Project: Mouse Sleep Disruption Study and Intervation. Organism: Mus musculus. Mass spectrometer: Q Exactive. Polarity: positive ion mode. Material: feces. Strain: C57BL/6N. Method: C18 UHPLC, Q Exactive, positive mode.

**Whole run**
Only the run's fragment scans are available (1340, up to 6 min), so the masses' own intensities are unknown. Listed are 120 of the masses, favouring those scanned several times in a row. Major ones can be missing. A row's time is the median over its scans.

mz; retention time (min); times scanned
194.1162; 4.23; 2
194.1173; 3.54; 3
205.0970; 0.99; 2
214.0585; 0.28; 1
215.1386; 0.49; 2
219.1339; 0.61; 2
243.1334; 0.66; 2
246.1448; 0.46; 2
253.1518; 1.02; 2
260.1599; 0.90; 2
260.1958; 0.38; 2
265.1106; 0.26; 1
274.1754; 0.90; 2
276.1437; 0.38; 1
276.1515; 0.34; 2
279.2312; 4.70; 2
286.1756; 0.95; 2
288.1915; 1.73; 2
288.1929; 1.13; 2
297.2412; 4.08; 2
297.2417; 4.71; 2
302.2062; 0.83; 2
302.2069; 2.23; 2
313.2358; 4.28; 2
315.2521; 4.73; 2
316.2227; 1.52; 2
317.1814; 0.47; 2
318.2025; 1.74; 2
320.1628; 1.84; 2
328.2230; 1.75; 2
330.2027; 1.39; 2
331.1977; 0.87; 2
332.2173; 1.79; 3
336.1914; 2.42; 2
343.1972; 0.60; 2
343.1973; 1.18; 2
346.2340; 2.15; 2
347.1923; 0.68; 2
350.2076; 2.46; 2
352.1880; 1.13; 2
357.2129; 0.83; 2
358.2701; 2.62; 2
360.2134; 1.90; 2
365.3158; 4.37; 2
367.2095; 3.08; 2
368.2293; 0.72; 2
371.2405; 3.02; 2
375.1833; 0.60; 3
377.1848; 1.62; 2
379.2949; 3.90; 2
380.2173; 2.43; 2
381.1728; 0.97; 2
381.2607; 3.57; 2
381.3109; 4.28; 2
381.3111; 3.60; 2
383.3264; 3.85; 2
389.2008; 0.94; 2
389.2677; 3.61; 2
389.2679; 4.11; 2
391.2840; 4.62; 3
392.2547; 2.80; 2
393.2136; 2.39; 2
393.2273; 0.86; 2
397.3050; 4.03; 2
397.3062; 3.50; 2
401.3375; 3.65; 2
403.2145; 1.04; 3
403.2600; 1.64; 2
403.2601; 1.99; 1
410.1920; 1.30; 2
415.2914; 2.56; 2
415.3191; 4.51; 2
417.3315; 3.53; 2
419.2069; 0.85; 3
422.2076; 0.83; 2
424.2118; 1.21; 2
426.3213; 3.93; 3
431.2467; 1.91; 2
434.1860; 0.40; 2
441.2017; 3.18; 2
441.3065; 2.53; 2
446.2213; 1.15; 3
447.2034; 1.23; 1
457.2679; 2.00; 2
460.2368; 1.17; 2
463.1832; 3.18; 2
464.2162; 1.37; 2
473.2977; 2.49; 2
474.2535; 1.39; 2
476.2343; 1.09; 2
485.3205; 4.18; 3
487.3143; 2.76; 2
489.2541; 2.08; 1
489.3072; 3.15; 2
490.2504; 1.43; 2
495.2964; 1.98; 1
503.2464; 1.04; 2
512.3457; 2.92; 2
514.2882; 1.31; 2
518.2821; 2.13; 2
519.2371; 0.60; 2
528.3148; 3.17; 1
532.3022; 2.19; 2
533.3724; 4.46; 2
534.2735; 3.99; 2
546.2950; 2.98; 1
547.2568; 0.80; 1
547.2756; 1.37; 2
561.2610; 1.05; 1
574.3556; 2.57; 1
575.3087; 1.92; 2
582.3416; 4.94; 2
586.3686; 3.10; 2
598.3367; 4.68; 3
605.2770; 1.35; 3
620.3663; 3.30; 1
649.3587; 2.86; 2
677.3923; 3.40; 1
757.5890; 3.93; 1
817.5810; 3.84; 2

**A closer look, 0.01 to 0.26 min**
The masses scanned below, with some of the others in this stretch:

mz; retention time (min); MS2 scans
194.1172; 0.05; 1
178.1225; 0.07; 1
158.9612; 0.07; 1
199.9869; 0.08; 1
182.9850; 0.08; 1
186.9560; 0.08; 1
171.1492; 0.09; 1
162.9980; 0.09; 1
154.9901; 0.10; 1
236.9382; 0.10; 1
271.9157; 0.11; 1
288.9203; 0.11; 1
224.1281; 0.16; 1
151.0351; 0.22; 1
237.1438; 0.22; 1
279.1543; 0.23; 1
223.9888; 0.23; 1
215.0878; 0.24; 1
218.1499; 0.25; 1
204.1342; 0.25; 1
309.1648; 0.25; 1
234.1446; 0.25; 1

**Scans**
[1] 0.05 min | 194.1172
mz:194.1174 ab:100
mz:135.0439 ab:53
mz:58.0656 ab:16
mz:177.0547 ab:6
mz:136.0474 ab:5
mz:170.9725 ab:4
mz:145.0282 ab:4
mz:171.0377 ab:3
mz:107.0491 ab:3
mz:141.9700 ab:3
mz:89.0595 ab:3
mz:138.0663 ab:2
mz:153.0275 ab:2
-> Ion C11H16NO2+, likely [M+H]+ of C11H15NO2; structure open. A better scan would help confirm this.

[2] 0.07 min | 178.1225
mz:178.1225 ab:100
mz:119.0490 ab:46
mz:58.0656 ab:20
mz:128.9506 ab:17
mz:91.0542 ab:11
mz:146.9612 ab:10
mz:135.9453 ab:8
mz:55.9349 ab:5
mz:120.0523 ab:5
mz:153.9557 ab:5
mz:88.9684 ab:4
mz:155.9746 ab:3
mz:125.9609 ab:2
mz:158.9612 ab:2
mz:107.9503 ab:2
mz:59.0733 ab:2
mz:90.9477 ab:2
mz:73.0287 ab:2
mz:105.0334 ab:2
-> [M]+ of C11H16NO, probably trimethyl(phenacyl)azanium, C[N+](C)(C)CC(=O)c1ccccc1.
Possible structures for C11H16NO [M]+ (probability): trimethyl(phenacyl)azanium, C[N+](C)(C)CC(=O)c1ccccc1, p=0.75; none of these, p=0.25

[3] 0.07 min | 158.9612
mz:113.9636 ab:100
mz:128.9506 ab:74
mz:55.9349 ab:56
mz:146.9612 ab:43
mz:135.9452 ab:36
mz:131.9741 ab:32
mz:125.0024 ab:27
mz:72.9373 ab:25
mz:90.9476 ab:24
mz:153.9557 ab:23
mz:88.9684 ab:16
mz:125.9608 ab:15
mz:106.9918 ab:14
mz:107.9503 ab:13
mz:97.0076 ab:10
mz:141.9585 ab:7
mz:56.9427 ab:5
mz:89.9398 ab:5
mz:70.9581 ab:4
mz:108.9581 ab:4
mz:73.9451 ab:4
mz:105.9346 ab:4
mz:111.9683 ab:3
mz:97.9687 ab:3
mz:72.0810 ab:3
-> Likely inorganic or metal-containing ion.

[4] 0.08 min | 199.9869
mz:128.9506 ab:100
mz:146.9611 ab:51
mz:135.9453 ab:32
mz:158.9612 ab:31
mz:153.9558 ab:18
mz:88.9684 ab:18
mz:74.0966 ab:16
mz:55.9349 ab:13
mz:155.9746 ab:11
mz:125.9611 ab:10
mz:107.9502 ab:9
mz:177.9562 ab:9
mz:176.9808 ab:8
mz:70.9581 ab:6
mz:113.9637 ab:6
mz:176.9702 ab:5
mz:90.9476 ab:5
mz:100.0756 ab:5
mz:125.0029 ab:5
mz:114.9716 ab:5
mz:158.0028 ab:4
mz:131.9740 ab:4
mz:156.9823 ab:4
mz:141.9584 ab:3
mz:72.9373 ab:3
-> Likely inorganic or metal-containing ion.

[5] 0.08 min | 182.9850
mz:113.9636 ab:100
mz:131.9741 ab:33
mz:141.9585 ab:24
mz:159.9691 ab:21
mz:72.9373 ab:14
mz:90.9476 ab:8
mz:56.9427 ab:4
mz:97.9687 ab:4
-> Likely inorganic or metal-containing ion.

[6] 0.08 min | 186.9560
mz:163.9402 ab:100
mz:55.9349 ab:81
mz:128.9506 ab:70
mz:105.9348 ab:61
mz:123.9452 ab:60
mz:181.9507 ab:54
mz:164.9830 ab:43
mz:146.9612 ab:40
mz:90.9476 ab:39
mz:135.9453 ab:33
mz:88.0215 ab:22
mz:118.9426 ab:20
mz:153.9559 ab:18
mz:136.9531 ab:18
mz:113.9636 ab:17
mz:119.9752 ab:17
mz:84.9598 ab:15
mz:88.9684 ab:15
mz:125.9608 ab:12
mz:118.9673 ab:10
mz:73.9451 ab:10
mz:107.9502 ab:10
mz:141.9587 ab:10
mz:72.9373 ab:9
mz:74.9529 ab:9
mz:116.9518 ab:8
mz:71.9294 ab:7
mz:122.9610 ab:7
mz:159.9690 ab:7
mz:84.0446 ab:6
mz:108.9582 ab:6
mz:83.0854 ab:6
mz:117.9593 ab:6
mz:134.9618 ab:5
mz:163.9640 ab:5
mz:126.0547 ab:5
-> Likely inorganic or metal-containing ion.

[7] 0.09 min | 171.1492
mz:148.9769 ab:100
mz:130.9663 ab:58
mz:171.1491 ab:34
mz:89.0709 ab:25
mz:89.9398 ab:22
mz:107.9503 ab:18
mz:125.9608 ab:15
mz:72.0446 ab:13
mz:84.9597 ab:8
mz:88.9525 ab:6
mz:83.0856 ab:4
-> Tentative composition C9H19N2O+. Some main peaks are unassigned, so the spectrum may be mixed.

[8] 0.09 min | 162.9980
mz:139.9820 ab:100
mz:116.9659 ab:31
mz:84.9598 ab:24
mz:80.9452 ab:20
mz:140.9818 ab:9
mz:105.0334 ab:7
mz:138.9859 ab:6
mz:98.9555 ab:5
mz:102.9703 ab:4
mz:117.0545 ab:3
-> Likely inorganic or metal-containing ion. A better scan would help confirm this.

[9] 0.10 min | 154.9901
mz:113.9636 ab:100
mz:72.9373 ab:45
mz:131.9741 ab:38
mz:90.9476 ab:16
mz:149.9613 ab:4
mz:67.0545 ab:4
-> Likely inorganic or metal-containing ion.

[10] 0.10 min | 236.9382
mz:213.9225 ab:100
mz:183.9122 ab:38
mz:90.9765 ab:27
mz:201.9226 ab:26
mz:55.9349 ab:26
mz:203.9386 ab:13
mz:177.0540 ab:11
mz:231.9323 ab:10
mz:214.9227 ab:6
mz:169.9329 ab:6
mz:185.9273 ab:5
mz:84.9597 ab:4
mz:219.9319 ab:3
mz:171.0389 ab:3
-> Likely inorganic or metal-containing ion.

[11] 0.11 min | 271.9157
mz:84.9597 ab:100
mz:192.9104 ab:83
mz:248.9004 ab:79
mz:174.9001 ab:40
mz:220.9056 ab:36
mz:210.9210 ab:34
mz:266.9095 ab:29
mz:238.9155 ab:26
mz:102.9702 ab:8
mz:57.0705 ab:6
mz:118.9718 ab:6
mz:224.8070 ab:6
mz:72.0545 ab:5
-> Likely inorganic or metal-containing ion.

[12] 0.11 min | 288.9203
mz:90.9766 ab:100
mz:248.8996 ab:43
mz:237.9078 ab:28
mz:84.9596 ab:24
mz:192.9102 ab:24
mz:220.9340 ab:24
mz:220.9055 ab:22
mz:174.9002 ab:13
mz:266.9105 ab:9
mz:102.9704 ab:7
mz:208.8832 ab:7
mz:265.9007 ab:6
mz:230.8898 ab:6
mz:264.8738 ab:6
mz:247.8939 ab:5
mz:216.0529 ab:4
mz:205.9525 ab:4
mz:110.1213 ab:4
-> Likely inorganic or metal-containing ion.

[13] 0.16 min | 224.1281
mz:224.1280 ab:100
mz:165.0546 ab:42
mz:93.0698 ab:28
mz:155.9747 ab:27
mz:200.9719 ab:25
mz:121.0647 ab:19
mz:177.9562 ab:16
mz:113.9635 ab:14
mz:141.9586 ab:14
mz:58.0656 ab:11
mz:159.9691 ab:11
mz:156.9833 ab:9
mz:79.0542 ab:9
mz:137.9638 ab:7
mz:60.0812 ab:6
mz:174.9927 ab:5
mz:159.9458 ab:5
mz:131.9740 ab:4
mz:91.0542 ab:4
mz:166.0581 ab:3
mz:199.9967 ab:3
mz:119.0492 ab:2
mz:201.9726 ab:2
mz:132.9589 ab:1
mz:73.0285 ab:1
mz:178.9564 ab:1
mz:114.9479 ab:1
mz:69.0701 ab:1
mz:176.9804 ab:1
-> Assigned product ions: 165.0546 C9H9O3+, 121.0647 C8H9O+, 93.0698 C7H9+, 58.0656 C3H8N+. Ion formula C12H18NO3+; adduct and structure open.

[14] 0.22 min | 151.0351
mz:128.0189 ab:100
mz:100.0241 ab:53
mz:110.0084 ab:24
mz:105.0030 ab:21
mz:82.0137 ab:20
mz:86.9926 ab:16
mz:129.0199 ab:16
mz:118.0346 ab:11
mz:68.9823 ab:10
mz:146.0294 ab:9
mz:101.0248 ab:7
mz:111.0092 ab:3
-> Likely magnesium adduct ion: MgC5H7N2O2+.

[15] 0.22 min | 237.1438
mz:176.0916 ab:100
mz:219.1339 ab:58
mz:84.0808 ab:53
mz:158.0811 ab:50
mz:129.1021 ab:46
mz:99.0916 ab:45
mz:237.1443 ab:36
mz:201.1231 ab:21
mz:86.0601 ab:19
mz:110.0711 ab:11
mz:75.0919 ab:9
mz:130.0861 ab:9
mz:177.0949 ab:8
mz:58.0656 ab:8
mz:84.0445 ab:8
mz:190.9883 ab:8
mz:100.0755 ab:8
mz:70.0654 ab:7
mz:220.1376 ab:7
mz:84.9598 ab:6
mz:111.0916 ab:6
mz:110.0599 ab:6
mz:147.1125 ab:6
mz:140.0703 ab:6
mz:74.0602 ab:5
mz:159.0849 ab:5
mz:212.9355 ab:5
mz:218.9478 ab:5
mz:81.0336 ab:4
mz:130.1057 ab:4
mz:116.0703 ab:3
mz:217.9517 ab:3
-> Fragment formulas: 219.1339 C9H19N2O4+, 176.0916 C7H14NO4+, 84.0808 C5H10N+. Ion C9H21N2O5+, likely [M+H]+ of C9H20N2O5; structure open. Likely class: Organooxygen compounds.

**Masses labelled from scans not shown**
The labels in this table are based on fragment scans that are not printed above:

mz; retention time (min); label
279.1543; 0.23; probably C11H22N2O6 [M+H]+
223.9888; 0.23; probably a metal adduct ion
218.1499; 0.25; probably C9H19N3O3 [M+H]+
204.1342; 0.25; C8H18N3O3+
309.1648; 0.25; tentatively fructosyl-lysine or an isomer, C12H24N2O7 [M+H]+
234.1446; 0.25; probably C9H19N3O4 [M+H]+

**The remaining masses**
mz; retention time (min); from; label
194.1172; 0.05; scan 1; probably C11H15NO2 [M+H]+
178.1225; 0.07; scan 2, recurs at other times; likely trimethyl(phenacyl)azanium, C11H16NO [M]+ (perhaps background, or a peak's tail)
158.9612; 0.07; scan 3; probably an inorganic or metal-containing ion
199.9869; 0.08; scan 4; probably an inorganic or metal-containing ion
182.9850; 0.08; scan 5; probably an inorganic or metal-containing ion
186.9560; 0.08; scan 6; probably an inorganic or metal-containing ion
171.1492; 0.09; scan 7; tentatively C9H19N2O+ (the spectrum may be mixed)
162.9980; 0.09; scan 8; probably an inorganic or metal-containing ion
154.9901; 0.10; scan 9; probably an inorganic or metal-containing ion
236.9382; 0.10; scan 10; probably an inorganic or metal-containing ion
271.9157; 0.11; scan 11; probably an inorganic or metal-containing ion
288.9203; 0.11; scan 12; probably an inorganic or metal-containing ion
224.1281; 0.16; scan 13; probably C12H18NO3+
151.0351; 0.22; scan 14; probably a magnesium adduct ion
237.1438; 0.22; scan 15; probably C9H20N2O5 [M+H]+
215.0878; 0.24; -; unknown